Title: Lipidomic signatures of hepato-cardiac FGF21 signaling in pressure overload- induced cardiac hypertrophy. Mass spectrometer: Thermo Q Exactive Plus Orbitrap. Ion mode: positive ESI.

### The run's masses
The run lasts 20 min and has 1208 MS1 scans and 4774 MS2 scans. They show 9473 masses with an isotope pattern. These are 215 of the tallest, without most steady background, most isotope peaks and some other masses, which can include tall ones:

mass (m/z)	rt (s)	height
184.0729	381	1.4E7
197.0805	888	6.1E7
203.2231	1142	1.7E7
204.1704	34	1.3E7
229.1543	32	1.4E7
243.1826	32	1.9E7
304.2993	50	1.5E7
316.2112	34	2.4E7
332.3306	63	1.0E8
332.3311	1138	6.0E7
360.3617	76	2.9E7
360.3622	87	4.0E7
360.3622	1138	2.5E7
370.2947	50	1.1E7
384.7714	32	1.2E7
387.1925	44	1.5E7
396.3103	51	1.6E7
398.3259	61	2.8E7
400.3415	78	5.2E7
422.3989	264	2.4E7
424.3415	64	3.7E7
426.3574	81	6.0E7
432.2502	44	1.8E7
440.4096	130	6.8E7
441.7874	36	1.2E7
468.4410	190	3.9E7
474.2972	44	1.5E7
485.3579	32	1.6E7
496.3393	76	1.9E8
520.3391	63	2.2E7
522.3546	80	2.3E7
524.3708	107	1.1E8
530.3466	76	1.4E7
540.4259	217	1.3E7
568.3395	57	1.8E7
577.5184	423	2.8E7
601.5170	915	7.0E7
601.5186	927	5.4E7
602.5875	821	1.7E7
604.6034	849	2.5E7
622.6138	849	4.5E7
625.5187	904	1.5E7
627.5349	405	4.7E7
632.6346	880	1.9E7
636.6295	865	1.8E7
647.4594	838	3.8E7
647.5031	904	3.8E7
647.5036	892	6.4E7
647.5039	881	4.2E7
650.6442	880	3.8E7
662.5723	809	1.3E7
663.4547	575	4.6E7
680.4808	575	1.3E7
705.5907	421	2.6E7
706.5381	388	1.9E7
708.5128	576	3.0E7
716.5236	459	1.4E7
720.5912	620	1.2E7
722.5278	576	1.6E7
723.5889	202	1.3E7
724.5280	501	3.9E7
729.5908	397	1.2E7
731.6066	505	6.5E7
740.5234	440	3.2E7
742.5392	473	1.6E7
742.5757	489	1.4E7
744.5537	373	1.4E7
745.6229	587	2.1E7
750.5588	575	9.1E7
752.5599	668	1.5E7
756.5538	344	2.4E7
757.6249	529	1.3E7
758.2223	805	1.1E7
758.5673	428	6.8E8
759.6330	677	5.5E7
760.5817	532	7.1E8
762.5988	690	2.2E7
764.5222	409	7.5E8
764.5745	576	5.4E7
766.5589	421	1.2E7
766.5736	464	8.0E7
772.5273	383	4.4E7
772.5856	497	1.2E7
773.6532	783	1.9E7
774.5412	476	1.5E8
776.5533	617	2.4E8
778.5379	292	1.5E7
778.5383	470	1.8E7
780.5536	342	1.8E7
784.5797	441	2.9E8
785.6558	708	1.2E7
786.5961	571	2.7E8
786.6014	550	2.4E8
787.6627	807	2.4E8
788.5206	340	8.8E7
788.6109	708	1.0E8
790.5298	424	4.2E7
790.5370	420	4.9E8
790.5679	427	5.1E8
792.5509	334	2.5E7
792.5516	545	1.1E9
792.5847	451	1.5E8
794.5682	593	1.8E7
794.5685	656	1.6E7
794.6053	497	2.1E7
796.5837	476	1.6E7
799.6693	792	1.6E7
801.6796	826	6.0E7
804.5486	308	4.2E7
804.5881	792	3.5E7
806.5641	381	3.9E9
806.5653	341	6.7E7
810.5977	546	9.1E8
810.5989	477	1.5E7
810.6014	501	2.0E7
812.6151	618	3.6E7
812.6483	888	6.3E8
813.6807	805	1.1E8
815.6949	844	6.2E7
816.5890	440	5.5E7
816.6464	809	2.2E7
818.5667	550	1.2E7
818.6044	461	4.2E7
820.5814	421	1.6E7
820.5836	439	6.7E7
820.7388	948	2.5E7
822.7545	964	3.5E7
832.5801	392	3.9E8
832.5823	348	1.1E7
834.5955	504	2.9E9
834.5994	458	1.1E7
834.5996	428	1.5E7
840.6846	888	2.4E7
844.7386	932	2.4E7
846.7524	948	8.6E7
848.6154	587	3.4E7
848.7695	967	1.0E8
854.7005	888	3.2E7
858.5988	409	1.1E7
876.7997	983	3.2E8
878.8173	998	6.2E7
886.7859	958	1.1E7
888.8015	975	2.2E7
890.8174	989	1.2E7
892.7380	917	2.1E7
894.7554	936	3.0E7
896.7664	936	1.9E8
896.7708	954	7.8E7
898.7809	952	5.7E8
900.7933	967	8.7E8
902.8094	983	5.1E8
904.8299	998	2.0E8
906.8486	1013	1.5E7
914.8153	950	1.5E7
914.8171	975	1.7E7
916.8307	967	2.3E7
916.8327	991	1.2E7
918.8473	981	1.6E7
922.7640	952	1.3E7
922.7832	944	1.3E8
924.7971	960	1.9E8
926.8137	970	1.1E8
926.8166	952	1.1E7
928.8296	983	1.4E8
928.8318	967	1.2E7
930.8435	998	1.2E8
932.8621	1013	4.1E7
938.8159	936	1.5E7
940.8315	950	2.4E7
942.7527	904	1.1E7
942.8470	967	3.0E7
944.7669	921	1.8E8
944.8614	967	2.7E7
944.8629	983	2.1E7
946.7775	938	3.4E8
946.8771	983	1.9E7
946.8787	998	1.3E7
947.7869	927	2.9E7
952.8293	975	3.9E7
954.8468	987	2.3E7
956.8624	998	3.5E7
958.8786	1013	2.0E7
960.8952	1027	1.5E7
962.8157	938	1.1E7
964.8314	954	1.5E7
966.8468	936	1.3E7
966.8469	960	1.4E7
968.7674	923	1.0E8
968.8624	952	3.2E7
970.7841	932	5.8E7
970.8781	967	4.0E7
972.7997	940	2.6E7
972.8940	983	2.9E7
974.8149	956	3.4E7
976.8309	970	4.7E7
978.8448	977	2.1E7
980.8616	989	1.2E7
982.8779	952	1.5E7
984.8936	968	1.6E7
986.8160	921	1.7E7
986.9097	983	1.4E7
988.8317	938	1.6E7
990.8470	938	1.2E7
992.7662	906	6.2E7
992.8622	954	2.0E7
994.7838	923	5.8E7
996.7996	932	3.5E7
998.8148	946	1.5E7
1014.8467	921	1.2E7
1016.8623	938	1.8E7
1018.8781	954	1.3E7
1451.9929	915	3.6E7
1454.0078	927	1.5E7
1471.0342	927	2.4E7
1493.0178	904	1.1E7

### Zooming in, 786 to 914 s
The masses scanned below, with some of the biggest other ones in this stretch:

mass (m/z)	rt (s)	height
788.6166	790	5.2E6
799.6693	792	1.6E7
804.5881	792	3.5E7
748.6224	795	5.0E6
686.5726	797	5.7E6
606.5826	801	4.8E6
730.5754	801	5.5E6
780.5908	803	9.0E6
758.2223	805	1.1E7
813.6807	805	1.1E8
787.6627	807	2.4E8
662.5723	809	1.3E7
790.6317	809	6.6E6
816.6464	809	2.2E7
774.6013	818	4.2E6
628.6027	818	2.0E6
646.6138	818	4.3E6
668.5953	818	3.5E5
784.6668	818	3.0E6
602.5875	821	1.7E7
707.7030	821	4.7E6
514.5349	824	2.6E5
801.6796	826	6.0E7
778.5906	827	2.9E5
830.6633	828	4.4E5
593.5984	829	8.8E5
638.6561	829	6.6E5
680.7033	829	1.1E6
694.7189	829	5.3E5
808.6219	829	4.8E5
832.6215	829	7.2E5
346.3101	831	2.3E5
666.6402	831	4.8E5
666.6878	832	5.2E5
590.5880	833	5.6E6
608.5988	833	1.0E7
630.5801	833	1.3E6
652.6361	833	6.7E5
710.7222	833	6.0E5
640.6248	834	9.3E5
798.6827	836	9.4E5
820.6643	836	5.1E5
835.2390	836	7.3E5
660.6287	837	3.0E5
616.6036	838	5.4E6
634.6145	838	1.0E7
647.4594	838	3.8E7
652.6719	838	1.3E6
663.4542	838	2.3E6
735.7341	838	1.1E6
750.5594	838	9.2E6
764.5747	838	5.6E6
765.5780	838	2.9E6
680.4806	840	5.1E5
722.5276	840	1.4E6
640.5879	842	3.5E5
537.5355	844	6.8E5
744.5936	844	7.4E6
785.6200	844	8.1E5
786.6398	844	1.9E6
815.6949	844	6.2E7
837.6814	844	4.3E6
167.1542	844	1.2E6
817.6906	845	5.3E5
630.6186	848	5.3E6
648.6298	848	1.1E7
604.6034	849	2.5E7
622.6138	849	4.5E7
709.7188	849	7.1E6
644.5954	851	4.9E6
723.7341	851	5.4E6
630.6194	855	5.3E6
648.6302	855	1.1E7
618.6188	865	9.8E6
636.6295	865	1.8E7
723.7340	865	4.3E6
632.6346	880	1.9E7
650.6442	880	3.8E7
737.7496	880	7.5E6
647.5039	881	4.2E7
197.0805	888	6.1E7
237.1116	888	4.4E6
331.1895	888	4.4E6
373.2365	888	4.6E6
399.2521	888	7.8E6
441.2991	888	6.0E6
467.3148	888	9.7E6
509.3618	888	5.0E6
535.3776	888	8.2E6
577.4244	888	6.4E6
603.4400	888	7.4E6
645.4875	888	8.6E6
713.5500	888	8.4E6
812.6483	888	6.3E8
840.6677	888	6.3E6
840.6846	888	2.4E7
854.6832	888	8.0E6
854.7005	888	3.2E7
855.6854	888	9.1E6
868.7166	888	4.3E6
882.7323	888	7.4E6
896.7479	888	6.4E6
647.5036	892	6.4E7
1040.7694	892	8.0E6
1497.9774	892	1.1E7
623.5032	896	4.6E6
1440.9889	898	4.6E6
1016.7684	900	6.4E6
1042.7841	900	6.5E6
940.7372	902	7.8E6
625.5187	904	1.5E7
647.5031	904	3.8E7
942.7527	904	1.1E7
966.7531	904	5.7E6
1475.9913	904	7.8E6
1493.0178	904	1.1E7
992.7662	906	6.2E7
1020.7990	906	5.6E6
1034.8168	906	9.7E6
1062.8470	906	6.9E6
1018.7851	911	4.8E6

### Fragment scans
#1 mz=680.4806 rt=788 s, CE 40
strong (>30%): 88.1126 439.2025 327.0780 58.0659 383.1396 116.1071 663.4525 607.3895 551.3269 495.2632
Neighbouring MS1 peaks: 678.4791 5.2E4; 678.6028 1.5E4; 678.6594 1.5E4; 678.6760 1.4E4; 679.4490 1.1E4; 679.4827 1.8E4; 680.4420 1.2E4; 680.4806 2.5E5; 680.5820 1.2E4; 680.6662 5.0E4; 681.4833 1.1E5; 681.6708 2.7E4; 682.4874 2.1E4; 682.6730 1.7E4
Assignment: Ion formula C42H67NO4P+; adduct and structure open. Another ion of the same compound would help confirm this. (p = 0.98).
Peak assignments:
- 663.4525: C42H64O4P+ loss of NH3
- 607.3895: C38H56O4P+ loss of C4H11N
- 439.2025: C26H32O4P+
- 327.0780: C18H16O4P+

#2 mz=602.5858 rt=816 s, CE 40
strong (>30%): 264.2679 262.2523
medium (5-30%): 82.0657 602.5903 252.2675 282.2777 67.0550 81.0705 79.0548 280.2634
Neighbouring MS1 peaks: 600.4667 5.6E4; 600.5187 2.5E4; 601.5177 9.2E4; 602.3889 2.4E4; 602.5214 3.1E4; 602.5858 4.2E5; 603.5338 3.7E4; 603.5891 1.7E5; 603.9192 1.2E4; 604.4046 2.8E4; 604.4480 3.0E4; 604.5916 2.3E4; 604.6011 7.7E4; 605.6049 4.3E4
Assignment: Ion formula C40H76NO2+; adduct and structure open. (p = 1.00).
Peak assignments:
- 602.5903: C40H76NO2+ precursor
- 280.2634: C18H34NO+
- 264.2679: C18H34N+
- 262.2523: C18H32N+
- 82.0657: C5H8N+
- 81.0705: C6H9+
- 79.0548: C6H7+
- 67.0550: C5H7+

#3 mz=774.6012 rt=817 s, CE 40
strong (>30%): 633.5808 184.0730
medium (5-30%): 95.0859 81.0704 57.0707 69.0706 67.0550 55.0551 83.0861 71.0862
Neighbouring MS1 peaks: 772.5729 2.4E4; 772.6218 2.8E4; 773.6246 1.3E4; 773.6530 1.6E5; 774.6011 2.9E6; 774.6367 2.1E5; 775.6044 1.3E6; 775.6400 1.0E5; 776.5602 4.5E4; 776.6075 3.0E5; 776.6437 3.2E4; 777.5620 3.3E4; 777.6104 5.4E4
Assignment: Ion formula C43H85NO8P+; adduct and structure open. (p = 1.00).
Peak assignments:
- 633.5808: C41H77O4+
- 184.0730: C5H15NO4P+
- 95.0859: C7H11+
- 83.0861: C6H11+
- 81.0704: C6H9+
- 71.0862: C5H11+
- 69.0706: C5H9+
- 67.0550: C5H7+
- 57.0707: C4H9+
- 55.0551: C4H7+

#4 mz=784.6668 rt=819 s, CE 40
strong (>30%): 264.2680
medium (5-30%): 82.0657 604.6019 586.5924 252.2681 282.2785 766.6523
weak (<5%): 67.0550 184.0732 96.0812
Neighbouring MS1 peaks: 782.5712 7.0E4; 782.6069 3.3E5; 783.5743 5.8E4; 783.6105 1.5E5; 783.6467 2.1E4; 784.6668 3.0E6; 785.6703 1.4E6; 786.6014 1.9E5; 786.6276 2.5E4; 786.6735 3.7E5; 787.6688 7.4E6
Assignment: hexosylceramide; HexCer 18:1;O2/22:0; C46H89NO8; [M+H]+. Double-bond positions are not determined.
Peak assignments:
- 604.6019: C40H78NO2+
- 586.5924: C40H76NO+
- 282.2785: C18H36NO+
- 264.2680: C18H34N+
- 252.2681: C17H34N+
- 82.0657: C5H8N+
- 67.0550: C5H7+

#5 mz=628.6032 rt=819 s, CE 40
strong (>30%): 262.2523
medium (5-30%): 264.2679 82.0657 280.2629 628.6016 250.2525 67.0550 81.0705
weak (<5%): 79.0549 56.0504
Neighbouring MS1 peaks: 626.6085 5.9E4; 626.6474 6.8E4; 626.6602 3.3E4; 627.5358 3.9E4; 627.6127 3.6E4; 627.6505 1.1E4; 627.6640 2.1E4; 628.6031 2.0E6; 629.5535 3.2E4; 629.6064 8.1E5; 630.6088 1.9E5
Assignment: Ion formula C42H78NO2+; adduct and structure open. (p = 0.99).
Peak assignments:
- 628.6016: C42H78NO2+ precursor
- 280.2629: C18H34NO+
- 262.2523: C18H32N+
- 250.2525: C17H32N+
- 82.0657: C5H8N+
- 81.0705: C6H9+
- 79.0549: C6H7+
- 67.0550: C5H7+
- 56.0504: C3H6N+

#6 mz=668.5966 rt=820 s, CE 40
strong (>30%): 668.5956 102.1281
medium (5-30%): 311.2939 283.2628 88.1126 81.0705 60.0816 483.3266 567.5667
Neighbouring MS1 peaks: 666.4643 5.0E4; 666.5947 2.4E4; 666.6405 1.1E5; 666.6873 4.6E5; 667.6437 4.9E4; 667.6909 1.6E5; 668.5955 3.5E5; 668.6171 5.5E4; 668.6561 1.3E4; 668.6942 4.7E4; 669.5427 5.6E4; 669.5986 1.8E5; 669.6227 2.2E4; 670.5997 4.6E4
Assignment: [M+Na]+ of Cer 42:3;O2, C42H79NO3. Another ion of the same compound would help confirm this. (p = 0.92).
Peak assignments:
- 668.5956: C42H79NNaO3+ precursor
- 311.2939: C20H39O2+
- 283.2628: C18H35O2+
- 102.1281: C6H16N+
- 88.1126: C5H14N+
- 81.0705: C6H9+
- 60.0816: C3H10N+

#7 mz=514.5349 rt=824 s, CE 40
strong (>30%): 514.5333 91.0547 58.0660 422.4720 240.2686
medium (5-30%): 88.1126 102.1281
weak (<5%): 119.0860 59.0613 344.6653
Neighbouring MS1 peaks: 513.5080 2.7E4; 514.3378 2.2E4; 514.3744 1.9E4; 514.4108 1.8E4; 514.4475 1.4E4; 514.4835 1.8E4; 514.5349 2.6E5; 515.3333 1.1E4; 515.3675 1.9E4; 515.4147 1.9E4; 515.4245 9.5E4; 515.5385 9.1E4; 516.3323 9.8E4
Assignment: Ion formula C36H68N+; adduct and structure open. (p = 0.95).
Peak assignments:
- 514.5333: C36H68N+ precursor
- 422.4720: C29H60N+ loss of C7H8
- 240.2686: C16H34N+
- 119.0860: C9H11+
- 102.1281: C6H16N+
- 91.0547: C7H7+
- 88.1126: C5H14N+
- 58.0660: C3H8N+

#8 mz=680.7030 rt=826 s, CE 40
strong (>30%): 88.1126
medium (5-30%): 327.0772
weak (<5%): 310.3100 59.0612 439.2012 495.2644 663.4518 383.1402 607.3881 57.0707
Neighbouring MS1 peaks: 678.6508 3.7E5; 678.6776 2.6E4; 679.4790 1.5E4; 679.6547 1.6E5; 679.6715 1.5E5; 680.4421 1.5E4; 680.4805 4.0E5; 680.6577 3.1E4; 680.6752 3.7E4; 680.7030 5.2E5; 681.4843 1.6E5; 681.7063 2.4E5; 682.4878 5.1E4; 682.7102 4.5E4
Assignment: Small ions: 88.1126 C5H14N+. Ranked ion formulas (unconfirmed): C48H90N+, score 0.29; C43H90N3O2+, score 0.11. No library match.

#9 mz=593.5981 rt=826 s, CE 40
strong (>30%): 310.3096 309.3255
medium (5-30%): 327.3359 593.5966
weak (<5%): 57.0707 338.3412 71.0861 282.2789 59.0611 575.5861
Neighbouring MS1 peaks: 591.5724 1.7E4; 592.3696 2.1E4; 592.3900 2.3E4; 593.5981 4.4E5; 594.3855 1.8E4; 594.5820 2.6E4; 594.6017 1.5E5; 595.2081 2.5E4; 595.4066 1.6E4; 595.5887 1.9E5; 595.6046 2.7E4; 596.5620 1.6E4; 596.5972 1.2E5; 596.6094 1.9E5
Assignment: Best ion formula, uncertain: C38H77N2O2+. The call may need more than this one scan.

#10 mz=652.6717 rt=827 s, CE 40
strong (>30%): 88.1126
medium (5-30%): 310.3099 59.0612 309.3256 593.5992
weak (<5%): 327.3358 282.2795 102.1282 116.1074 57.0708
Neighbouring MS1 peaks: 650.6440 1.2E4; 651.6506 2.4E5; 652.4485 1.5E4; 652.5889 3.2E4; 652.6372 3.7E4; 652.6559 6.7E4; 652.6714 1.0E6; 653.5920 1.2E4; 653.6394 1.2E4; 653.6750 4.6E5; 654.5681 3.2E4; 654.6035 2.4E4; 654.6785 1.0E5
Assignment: Small ions: 88.1126 C5H14N+, 59.0612 C2H7N2+. Ranked ion formulas (unconfirmed): C46H86N+, score 0.18; C41H86N3O2+, score 0.10. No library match.

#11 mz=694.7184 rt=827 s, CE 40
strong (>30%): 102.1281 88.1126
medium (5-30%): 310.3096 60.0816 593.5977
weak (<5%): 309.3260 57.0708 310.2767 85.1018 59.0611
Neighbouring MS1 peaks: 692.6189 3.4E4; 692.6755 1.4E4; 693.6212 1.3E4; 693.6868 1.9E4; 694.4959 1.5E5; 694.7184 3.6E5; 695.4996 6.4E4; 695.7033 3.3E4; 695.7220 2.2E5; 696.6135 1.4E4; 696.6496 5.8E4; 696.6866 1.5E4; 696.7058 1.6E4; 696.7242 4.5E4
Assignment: Small ions: 102.1281 C6H16N+, 88.1126 C5H14N+, 60.0816 C3H10N+. Ranked ion formulas (unconfirmed): C49H92N+, score 0.30. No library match.

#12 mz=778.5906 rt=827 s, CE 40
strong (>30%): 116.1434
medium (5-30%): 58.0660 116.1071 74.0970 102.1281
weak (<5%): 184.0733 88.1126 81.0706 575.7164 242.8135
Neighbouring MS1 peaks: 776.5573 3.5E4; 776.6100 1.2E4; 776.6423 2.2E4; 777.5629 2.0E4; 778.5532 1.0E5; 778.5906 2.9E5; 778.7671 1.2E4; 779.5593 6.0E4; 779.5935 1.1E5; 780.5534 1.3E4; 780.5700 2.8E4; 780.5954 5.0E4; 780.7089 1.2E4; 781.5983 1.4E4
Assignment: Small ions: 116.1434 C7H18N+, 102.1281 C6H16N+, 74.0970 C4H12N+, 58.0660 C3H8N+. No confident formula. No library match.

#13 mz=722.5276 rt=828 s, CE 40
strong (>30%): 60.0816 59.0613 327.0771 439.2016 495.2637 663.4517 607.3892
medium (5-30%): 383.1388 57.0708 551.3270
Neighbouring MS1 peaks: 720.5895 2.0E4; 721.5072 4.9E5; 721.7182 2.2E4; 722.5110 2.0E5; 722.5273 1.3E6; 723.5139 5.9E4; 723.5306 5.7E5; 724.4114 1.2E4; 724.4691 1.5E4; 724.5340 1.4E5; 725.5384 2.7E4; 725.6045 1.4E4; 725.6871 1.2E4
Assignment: Small ions: 60.0816 C3H10N+, 59.0613 C2H7N2+, 57.0708 C4H9+. No confident formula. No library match.

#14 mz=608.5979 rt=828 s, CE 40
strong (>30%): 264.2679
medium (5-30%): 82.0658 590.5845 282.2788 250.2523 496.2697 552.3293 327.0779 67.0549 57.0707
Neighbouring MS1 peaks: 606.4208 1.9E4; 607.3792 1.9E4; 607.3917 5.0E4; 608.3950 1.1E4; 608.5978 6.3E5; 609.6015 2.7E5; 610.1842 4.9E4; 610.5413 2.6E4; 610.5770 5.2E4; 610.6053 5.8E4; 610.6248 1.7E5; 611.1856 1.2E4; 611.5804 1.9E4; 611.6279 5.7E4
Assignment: ceramide; Cer 18:1;O2/21:0; C39H77NO3; [M+H]+.
Peak assignments:
- 282.2788: C18H36NO+
- 264.2679: C18H34N+
- 82.0658: C5H8N+
- 67.0549: C5H7+
- 57.0707: C4H9+

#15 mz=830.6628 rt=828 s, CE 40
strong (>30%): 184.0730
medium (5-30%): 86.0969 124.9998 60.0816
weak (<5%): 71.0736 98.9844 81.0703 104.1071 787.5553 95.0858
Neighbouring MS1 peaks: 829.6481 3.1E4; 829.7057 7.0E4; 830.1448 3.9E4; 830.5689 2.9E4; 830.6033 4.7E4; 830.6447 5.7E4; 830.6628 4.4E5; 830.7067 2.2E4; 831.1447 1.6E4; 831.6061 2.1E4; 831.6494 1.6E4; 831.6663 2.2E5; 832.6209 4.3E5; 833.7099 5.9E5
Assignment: Fragments are those of a phosphatidylcholine. Mass fits PC 39:1, C47H92NO8P, as [M+H]+. Only the total of carbons and double bonds is known.
Peak assignments:
- 184.0730: C5H15NO4P+
- 124.9998: C2H6O4P+
- 86.0969: C5H12N+
- 60.0816: C3H10N+

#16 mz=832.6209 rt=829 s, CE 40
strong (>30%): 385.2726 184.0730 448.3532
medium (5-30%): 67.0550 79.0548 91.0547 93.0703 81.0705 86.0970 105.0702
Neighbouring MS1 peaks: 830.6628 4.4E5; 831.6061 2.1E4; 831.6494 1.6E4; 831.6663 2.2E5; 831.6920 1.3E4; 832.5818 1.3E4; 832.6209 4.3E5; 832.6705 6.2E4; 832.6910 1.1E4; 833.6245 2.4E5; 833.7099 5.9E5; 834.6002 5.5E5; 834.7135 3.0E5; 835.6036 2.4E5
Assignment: Ion formula C49H87NO7P+; adduct and structure open. (p = 0.97).
Peak assignments:
- 385.2726: C18H42O6P+
- 184.0730: C5H15NO4P+
- 105.0702: C8H9+
- 93.0703: C7H9+
- 91.0547: C7H7+
- 86.0970: C5H12N+
- 81.0705: C6H9+
- 79.0548: C6H7+
- 67.0550: C5H7+

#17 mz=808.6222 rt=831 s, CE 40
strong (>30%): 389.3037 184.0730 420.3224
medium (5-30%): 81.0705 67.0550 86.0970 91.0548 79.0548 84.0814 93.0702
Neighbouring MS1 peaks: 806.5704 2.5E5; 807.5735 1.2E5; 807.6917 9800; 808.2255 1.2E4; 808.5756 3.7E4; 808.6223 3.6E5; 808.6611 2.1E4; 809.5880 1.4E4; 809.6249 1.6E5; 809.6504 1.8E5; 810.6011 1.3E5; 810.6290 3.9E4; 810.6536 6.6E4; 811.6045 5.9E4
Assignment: Ion formula C47H87NO7P+; adduct and structure open. (p = 0.97).
Peak assignments:
- 420.3224: C26H44O4+•
- 184.0730: C5H15NO4P+
- 93.0702: C7H9+
- 91.0548: C7H7+
- 86.0970: C5H12N+
- 84.0814: C5H10N+
- 81.0705: C6H9+
- 79.0548: C6H7+
- 67.0550: C5H7+

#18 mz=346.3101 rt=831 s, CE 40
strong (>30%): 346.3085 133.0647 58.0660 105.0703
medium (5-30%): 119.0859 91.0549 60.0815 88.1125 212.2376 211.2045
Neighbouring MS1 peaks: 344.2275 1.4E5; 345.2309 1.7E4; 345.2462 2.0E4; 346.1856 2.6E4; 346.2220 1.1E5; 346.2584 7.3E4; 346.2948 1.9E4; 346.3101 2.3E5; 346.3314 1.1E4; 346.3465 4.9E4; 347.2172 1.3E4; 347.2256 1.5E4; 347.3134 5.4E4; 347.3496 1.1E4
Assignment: Ranked ion formulas (unconfirmed): C23H40NO+, score 0.95. Top candidate: [M+H]+ of C23H39NO. Under C23H40NO+: fragment formulas: 212.2376 C14H30N+, 133.0647 C9H9O+, 119.0859 C9H11+, 105.0703 C8H9+, 91.0549 C7H7+, 88.1125 C5H14N+, 60.0815 C3H10N+, 58.0660 C3H8N+. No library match. The spectrum may be mixed.

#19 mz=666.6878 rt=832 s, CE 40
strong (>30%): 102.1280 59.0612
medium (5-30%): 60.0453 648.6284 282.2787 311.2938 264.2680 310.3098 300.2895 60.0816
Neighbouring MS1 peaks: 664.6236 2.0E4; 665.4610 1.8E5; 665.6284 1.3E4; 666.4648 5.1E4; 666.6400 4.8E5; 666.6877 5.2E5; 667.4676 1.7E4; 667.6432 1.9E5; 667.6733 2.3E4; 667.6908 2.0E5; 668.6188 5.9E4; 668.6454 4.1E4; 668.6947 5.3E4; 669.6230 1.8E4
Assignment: Small ions: 102.1280 C6H16N+, 60.0816 C3H10N+, 60.0453 C2H6NO+, 59.0612 C2H7N2+. No confident formula. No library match. The spectrum may be mixed.

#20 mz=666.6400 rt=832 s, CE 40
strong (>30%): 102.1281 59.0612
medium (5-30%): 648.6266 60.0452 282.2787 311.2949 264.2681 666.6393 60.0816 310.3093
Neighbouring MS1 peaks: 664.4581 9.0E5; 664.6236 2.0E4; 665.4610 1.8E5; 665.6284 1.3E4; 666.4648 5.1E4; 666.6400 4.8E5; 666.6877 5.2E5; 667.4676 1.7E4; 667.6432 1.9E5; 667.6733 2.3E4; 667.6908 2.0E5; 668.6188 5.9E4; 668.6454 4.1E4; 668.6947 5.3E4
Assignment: C42H84NO4+; most likely C42H83NO4 as [M+H]+. No structure assigned. (p = 0.98).
Peak assignments:
- 666.6393: C42H84NO4+ precursor
- 311.2949: C20H39O2+
- 282.2787: C18H36NO+
- 264.2681: C18H34N+
- 102.1281: C6H16N+
- 60.0816: C3H10N+
- 60.0452: C2H6NO+

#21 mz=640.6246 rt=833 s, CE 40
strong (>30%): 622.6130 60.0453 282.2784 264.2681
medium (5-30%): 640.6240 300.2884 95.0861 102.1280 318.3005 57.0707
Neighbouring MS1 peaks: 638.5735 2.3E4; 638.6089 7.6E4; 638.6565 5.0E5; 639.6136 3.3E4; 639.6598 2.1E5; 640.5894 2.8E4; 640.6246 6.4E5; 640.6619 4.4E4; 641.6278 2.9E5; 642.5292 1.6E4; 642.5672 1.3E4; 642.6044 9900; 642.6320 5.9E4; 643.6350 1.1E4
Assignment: Tentatively the lipid Cer 40:0;O3 (C40H81NO4, [M+H]+). (p = 0.61).
Peak assignments:
- 640.6240: C40H82NO4+ precursor
- 622.6130: C40H80NO3+ loss of H2O
- 318.3005: C18H40NO3+
- 264.2681: C18H34N+
- 102.1280: C6H16N+
- 95.0861: C7H11+
- 60.0453: C2H6NO+
- 57.0707: C4H9+

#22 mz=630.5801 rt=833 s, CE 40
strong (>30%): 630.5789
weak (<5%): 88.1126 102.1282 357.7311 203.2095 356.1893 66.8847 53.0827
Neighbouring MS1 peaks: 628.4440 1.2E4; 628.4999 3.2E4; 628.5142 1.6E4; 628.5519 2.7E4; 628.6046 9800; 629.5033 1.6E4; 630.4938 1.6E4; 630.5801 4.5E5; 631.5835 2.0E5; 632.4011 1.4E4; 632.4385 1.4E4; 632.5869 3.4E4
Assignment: Appears at about the same time as scan 14, and together they fit one molecule, C39H77NO3, as [M+H]+ there and [M+Na]+ here. That would make the ion C39H77NNaO3+.

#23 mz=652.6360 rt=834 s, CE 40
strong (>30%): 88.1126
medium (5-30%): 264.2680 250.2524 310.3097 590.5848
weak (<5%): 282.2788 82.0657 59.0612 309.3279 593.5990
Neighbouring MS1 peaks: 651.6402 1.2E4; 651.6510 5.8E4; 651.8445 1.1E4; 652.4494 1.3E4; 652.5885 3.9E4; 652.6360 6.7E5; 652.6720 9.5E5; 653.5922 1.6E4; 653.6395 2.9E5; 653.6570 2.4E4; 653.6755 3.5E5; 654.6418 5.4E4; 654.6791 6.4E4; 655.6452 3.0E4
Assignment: Small ions: 88.1126 C5H14N+. Ranked ion formulas (unconfirmed): C45H82NO+, score 0.27. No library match. The spectrum may be mixed.

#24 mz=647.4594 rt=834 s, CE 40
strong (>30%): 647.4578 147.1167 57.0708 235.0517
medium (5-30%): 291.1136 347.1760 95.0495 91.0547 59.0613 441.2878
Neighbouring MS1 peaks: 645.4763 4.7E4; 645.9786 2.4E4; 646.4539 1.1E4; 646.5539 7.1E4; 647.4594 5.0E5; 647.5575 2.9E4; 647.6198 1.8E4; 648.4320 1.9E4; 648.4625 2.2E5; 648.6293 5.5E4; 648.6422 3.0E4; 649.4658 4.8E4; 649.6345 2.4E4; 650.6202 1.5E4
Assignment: [M+H]+ of C42H63O3P; best candidate, uncertain: Irgafos 168, CC(C)(C)c1ccc(OP(Oc2ccc(C(C)(C)C)cc2C(C)(C)C)Oc2ccc(C(C)(C)C)cc2C(C)(C)C)c(C(C)(C)C)c1. (p = 0.50). Class: Benzene and substituted derivatives.
Peak assignments:
- 647.4578: C42H64O3P+ precursor
- 235.0517: C12H12O3P+
- 147.1167: C11H15+
- 91.0547: C7H7+
- 57.0708: C4H9+
Possible structures for C42H63O3P [M+H]+ (probability):
- Irgafos 168, CC(C)(C)c1ccc(OP(Oc2ccc(C(C)(C)C)cc2C(C)(C)C)Oc2ccc(C(C)(C)C)cc2C(C)(C)C)c(C(C)(C)C)c1 0.50
- tris(3,5-ditert-butylphenyl) phosphite, CC(C)(C)c1cc(OP(Oc2cc(C(C)(C)C)cc(C(C)(C)C)c2)Oc2cc(C(C)(C)C)cc(C(C)(C)C)c2)cc(C(C)(C)C)c1 0.07
- other 0.43

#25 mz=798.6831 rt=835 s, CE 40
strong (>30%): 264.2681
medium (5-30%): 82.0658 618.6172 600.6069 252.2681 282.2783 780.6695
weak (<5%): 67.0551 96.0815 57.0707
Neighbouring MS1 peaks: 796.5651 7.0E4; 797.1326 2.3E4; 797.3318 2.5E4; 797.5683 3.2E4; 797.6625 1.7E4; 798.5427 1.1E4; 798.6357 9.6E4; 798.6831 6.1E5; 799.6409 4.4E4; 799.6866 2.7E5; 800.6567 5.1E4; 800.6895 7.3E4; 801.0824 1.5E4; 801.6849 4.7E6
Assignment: [M+H]+ of HexCer 18:1;O2/23:0, C47H91NO8 (rule-based lipid annotation). Double-bond positions are not determined.
Peak assignments:
- 780.6695: C47H90NO7+ loss of H2O
- 618.6172: C41H80NO2+
- 600.6069: C41H78NO+
- 264.2681: C18H34N+
- 252.2681: C17H34N+
- 96.0815: C6H10N+
- 82.0658: C5H8N+
- 67.0551: C5H7+
- 57.0707: C4H9+

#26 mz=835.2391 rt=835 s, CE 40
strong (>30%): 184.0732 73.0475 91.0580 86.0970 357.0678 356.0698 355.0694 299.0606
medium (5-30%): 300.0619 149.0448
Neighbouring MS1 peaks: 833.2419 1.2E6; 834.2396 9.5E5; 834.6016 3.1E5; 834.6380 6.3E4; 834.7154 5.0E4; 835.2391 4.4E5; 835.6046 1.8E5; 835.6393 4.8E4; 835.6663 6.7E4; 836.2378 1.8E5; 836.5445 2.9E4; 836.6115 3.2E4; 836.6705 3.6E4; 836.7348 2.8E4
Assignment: Small ions: 86.0970 C5H12N+. No confident formula. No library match.

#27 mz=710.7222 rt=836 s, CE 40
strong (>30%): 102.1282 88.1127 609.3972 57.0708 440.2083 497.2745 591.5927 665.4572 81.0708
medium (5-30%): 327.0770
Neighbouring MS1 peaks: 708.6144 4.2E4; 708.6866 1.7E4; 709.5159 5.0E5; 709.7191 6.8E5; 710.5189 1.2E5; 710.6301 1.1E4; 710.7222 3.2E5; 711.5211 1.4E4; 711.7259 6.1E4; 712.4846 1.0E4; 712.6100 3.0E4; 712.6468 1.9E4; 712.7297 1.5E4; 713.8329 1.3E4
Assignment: Small ions: 102.1282 C6H16N+, 88.1127 C5H14N+, 81.0708 C6H9+, 57.0708 C4H9+. No confident formula. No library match.

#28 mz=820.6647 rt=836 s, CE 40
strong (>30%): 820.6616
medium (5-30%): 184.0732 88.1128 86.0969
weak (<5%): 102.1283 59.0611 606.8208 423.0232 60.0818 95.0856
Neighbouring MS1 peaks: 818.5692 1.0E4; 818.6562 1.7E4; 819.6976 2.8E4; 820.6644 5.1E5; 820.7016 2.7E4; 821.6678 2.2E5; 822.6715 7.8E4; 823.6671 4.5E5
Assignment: Comes out with scan 25, and the two masses fit one molecule, C47H91NO8, as [M+H]+ there and [M+Na]+ here. Going by this scan only: Small ions: 102.1283 C6H16N+, 95.0856 C7H11+, 88.1128 C5H14N+, 86.0969 C5H12N+, 60.0818 C3H10N+, 59.0611 C2H7N2+. No confident formula. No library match.

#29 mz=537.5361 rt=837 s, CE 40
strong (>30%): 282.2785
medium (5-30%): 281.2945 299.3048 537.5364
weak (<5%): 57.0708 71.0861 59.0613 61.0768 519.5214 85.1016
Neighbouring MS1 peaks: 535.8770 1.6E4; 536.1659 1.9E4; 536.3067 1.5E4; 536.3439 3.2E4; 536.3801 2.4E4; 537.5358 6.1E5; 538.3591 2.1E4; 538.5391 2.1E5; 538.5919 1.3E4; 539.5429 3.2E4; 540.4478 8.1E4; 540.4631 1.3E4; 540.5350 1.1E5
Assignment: [M+H]+ of C34H68N2O2; a weak lead is N-[2-(hexadecanoylamino)ethyl]hexadecanamide, CCCCCCCCCCCCCCCC(=O)NCCNC(=O)CCCCCCCCCCCCCCC or something close to it. (p = 0.51). Class: Fatty Acyls.
Peak assignments:
- 537.5364: C34H69N2O2+ precursor
- 282.2785: C18H36NO+
- 281.2945: C18H37N2+
Possible structures for C34H68N2O2 [M+H]+ (probability):
- N-[2-(hexadecanoylamino)ethyl]hexadecanamide, CCCCCCCCCCCCCCCC(=O)NCCNC(=O)CCCCCCCCCCCCCCC 0.42
- 2-hexyl-N-[2-(2-hexyldecanoylamino)ethyl]decanamide, CCCCCCCCC(CCCCCC)C(=O)NCCNC(=O)C(CCCCCC)CCCCCCCC 0.04
- other 0.54

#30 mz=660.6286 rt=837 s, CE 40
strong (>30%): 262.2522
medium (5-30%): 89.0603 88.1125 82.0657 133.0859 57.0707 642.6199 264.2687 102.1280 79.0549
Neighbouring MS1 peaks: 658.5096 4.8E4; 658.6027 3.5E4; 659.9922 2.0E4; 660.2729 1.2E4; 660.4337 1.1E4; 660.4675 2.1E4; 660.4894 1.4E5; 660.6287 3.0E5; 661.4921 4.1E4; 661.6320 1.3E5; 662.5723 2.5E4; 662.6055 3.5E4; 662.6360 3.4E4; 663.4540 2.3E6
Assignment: Best ion formula, uncertain: C43H82NO3+.

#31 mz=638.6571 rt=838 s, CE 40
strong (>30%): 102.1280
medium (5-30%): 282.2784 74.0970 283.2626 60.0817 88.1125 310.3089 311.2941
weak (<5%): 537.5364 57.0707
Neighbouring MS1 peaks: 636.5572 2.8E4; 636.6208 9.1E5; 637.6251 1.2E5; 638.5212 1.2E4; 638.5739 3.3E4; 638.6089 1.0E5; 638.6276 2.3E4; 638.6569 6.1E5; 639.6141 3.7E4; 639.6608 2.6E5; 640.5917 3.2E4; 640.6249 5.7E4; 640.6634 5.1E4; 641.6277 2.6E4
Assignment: Small ions: 102.1280 C6H16N+, 88.1125 C5H14N+, 74.0970 C4H12N+, 60.0817 C3H10N+. Ranked ion formulas (unconfirmed): C45H84N+, score 0.28. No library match.

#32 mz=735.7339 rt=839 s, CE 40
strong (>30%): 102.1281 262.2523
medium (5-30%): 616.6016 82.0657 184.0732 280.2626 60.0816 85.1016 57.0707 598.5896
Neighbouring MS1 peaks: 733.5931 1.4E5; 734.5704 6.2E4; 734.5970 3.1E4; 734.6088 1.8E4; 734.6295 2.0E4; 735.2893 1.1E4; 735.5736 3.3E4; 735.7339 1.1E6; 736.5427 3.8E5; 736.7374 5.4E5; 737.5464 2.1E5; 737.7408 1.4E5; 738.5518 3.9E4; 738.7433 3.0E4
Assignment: Tentatively the lipid Cer 47:2;O2 (C47H91NO3, [M+NH4]+). (p = 0.64).
Peak assignments:
- 262.2523: C18H32N+
- 102.1281: C6H16N+
- 85.1016: C6H13+
- 82.0657: C5H8N+
- 60.0816: C3H10N+
- 57.0707: C4H9+

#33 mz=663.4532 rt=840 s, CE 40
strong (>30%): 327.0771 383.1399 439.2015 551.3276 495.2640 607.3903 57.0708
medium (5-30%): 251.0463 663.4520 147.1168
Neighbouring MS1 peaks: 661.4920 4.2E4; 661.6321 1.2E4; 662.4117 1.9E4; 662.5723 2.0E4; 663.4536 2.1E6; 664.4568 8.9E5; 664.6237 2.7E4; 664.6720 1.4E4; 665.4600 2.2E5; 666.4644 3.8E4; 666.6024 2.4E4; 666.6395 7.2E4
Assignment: Small ions: 147.1168 C11H15+, 57.0708 C4H9+. No confident formula. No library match.

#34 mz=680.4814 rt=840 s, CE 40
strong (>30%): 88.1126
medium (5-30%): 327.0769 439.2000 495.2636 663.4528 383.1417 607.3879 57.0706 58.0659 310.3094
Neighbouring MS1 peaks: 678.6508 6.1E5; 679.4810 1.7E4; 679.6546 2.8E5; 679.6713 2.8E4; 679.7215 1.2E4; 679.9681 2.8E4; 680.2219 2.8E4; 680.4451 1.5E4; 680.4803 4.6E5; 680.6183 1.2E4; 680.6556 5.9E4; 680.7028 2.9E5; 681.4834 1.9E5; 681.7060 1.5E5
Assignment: Best ion formula, uncertain: C42H67NO4P+. (p = 0.55).
Peak assignments:
- 663.4528: C42H64O4P+ loss of NH3
- 383.1417: C22H24O4P+
- 57.0706: C4H9+

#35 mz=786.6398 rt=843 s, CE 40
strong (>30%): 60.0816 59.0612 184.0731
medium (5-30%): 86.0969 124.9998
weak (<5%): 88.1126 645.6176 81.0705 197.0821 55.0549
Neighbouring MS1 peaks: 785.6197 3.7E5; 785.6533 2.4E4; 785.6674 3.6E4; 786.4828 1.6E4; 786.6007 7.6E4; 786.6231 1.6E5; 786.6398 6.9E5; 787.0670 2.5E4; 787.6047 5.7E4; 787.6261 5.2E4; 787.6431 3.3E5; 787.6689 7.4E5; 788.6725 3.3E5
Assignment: Small ions: 86.0969 C5H12N+, 60.0816 C3H10N+, 59.0612 C2H7N2+. No confident formula. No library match.

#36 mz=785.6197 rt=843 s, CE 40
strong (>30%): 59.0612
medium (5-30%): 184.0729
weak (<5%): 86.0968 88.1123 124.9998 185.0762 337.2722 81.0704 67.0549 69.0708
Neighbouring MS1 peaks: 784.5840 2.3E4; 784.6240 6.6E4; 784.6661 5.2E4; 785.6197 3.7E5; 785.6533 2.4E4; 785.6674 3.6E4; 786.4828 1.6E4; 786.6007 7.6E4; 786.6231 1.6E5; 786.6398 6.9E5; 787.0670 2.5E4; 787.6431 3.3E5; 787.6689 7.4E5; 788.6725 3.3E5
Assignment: Best ion formula, uncertain: C45H87NO7P+. What was isolated is the M+1 isotope of that ion.

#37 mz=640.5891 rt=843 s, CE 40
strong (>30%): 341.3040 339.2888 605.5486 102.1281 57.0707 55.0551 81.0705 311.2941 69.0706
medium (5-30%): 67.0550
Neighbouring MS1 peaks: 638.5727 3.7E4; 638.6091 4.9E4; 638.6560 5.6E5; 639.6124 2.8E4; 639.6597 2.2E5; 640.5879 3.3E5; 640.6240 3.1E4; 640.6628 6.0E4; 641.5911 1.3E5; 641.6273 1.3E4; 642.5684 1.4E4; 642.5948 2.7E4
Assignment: Best ion formula, uncertain: C39H78NO5+. (p = 0.72).
Peak assignments:
- 339.2888: C21H39O3+
- 311.2941: C20H39O2+
- 81.0705: C6H9+
- 69.0706: C5H9+
- 67.0550: C5H7+
- 57.0707: C4H9+
- 55.0551: C4H7+

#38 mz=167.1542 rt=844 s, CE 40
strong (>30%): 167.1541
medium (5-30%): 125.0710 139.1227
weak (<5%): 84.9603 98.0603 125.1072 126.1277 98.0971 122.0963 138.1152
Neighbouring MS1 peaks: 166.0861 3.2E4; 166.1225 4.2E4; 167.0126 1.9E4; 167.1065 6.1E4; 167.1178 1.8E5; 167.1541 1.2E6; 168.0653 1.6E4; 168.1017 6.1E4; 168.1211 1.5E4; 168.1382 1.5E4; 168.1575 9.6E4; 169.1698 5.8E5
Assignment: Best ion formula, uncertain: C10H19N2+. (p = 0.66).
Peak assignments:
- 167.1541: C10H19N2+ precursor
- 139.1227: C8H15N2+ loss of C2H4
- 126.1277: C8H16N+ loss of C2H3N
- 125.1072: C7H13N2+ loss of C3H6
- 122.0963: C8H12N+ loss of C2H7N
- 98.0971: C6H12N+ loss of C4H7N

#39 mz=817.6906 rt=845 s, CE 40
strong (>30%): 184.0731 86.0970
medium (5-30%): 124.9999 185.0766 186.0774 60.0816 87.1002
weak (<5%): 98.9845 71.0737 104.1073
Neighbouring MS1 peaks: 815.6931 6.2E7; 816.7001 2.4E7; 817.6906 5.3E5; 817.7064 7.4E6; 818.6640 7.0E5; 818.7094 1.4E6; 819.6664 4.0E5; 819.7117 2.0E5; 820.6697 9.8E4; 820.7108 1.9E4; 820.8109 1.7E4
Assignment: Small ions: 86.0970 C5H12N+, 60.0816 C3H10N+. No confident formula. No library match. The spectrum may be mixed.

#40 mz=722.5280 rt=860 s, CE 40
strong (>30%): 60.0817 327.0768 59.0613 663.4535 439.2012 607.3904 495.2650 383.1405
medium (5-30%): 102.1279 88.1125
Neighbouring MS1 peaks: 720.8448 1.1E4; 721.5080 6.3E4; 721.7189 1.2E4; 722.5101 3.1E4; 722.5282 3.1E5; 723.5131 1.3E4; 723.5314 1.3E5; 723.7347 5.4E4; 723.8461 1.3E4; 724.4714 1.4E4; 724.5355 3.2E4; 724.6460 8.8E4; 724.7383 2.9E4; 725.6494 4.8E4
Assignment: Small ions: 102.1279 C6H16N+, 88.1125 C5H14N+, 60.0817 C3H10N+, 59.0613 C2H7N2+. No confident formula. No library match.

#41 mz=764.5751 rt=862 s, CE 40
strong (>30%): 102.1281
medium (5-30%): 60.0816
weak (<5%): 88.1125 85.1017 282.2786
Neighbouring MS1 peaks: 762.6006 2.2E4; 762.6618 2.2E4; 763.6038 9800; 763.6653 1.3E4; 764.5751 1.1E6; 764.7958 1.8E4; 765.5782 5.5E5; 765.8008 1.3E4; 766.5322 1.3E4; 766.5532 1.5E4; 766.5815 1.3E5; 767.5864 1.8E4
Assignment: Small ions: 102.1281 C6H16N+, 60.0816 C3H10N+. No confident formula. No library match.

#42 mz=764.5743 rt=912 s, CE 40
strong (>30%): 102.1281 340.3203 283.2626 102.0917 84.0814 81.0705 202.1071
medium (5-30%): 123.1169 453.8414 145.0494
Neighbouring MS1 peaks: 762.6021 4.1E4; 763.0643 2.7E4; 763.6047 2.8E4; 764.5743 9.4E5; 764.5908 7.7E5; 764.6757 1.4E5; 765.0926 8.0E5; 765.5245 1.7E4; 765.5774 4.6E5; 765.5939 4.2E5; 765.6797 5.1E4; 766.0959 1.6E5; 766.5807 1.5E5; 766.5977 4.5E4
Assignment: Small ions: 123.1169 C9H15+, 102.1281 C6H16N+, 84.0814 C5H10N+, 81.0705 C6H9+. Often a marker: 84.0814 (lysine or pipecolate immonium); isomers are possible. No confident formula. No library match.

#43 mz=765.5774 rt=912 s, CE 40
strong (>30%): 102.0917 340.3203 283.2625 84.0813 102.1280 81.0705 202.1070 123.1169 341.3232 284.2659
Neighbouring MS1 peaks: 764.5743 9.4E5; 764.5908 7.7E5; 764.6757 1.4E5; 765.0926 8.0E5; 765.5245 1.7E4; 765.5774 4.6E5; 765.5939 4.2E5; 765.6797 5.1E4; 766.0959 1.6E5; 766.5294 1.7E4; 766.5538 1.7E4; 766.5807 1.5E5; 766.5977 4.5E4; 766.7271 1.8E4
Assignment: Small ions: 123.1169 C9H15+, 102.1280 C6H16N+, 84.0813 C5H10N+, 81.0705 C6H9+. Often a marker: 84.0813 (lysine or pipecolate immonium); isomers are possible. No confident formula. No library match. The spectrum may be mixed.

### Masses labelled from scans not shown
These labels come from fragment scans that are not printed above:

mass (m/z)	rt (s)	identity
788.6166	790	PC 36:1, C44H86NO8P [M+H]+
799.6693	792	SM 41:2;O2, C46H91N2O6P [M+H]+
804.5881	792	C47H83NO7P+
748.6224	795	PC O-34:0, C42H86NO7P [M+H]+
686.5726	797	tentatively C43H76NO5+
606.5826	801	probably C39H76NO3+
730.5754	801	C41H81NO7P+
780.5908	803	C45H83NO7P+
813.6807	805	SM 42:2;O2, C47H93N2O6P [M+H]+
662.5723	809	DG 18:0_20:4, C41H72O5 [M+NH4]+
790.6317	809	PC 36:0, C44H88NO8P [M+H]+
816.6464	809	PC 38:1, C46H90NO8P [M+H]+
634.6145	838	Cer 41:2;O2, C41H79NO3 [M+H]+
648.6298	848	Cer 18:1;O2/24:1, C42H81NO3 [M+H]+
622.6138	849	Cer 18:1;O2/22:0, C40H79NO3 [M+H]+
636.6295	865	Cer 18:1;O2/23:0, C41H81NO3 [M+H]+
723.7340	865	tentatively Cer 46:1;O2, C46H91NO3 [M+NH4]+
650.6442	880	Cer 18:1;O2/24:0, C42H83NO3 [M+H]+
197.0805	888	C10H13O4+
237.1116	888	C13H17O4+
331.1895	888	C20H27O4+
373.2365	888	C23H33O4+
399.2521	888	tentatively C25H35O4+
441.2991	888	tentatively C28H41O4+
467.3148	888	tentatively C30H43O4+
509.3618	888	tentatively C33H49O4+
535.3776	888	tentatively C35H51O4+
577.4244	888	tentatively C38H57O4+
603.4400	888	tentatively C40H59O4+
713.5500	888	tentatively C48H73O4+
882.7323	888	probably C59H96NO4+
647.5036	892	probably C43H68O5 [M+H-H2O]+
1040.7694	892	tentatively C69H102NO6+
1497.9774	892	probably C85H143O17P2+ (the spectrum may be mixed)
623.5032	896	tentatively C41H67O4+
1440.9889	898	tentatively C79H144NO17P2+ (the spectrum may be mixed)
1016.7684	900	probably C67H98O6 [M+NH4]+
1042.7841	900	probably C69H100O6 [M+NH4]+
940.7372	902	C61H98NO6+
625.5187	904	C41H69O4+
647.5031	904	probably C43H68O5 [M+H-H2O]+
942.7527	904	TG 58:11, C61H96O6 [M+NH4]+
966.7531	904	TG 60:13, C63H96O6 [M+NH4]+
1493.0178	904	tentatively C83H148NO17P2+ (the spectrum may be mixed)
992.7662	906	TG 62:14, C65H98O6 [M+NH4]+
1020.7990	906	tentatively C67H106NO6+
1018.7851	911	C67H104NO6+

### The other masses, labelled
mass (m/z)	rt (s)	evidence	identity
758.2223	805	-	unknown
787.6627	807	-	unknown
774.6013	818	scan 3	C43H85NO8P+
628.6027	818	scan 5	C42H78NO2+
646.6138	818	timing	probably [M+H]+ of the molecule that gives 668.5953 (likely Cer 42:3;O2)
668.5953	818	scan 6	likely Cer 42:3;O2, C42H79NO3 [M+Na]+
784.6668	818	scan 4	HexCer 18:1;O2/22:0, C46H89NO8 [M+H]+
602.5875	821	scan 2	C40H76NO2+
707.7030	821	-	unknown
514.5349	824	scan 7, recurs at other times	C36H68N+ (perhaps background, or a peak's tail)
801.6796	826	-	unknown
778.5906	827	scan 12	unknown
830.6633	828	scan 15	PC 39:1, C47H92NO8P [M+H]+
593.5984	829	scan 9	tentatively C38H77N2O2+
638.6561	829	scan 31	unknown
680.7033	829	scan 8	unknown
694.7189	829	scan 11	unknown
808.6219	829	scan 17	C47H87NO7P+
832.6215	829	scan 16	C49H87NO7P+
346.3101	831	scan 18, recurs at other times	unknown (perhaps background, or a peak's tail)
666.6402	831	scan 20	probably C42H83NO4 [M+H]+
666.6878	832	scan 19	unknown
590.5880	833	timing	probably [M+H-H2O]+ of the molecule that gives 608.5988 (Cer 18:1;O2/21:0)
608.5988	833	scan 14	Cer 18:1;O2/21:0, C39H77NO3 [M+H]+
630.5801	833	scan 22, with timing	probably [M+Na]+ of the molecule that gives 608.5988 (Cer 18:1;O2/21:0)
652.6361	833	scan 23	unknown
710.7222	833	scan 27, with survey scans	probably an isotope peak of 709.7189
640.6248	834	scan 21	tentatively Cer 40:0;O3, C40H81NO4 [M+H]+
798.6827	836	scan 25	HexCer 18:1;O2/23:0, C47H91NO8 [M+H]+
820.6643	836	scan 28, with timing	probably [M+Na]+ of the molecule that gives 798.6827 (HexCer 18:1;O2/23:0)
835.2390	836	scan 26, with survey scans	probably an isotope peak of 832.2411
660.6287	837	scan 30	tentatively C43H82NO3+
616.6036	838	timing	probably [M+H-H2O]+ of the molecule that gives 634.6145 (Cer 41:2;O2)
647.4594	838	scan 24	tentatively Irgafos 168, C42H63O3P [M+H]+, usually a lab contaminant
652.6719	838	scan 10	unknown
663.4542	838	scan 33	unknown
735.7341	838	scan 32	tentatively Cer 47:2;O2, C47H91NO3 [M+NH4]+
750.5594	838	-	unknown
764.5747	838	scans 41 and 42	unknown
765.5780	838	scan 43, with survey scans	probably an isotope peak of 764.5747
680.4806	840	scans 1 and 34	probably C42H67NO4P+
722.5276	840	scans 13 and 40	unknown
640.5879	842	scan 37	tentatively C39H78NO5+
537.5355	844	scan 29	tentatively N-[2-(hexadecanoylamino)ethyl]hexadecanamide or an isomer, C34H68N2O2 [M+H]+, usually a lab contaminant
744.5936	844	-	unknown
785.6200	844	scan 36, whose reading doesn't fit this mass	unknown
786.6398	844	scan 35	unknown
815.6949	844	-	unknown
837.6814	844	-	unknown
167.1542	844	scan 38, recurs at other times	tentatively C10H19N2+ (perhaps background, or a peak's tail)
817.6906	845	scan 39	unknown
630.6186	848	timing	probably [M+H-H2O]+ of the molecule that gives 648.6298 (Cer 18:1;O2/24:1)
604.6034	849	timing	probably [M+H-H2O]+ of the molecule that gives 622.6138 (Cer 18:1;O2/22:0)
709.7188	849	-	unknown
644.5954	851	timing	probably [M+Na]+ of the molecule that gives 622.6138 (Cer 18:1;O2/22:0)
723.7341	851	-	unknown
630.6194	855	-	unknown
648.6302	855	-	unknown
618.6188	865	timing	probably [M+H-H2O]+ of the molecule that gives 636.6295 (Cer 18:1;O2/23:0)
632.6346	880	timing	probably [M+H-H2O]+ of the molecule that gives 650.6442 (Cer 18:1;O2/24:0)
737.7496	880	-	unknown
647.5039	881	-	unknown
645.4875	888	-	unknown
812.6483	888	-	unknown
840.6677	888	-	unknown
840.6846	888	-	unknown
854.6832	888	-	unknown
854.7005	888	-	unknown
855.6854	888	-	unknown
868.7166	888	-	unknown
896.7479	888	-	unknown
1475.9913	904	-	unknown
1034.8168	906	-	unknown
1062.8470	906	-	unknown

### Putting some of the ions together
- At 818 s, 2 masses probably come from one molecule, likely Cer 42:3;O2 (C42H79NO3): 668.5953 [M+Na]+ and 646.6138 [M+H]+.
- At 833 s, 3 masses probably come from one molecule, Cer 18:1;O2/21:0 (C39H77NO3): 608.5988 [M+H]+, 630.5801 [M+Na]+ and 590.5880 [M+H-H2O]+.
- At 836 s, 2 masses probably come from one molecule, HexCer 18:1;O2/23:0 (C47H91NO8): 798.6827 [M+H]+ and 820.6643 [M+Na]+.
- At 838 s, 2 masses probably come from one molecule, Cer 41:2;O2 (C41H79NO3): 634.6145 [M+H]+ and 616.6036 [M+H-H2O]+.
- At 848 s, 2 masses probably come from one molecule, Cer 18:1;O2/24:1 (C42H81NO3): 648.6298 [M+H]+ and 630.6186 [M+H-H2O]+.
- At 849 s, 3 masses probably come from one molecule, Cer 18:1;O2/22:0 (C40H79NO3): 622.6138 [M+H]+, 644.5954 [M+Na]+ and 604.6034 [M+H-H2O]+.
- At 865 s, 2 masses probably come from one molecule, Cer 18:1;O2/23:0 (C41H81NO3): 636.6295 [M+H]+ and 618.6188 [M+H-H2O]+.
- At 880 s, 2 masses probably come from one molecule, Cer 18:1;O2/24:0 (C42H83NO3): 650.6442 [M+H]+ and 632.6346 [M+H-H2O]+.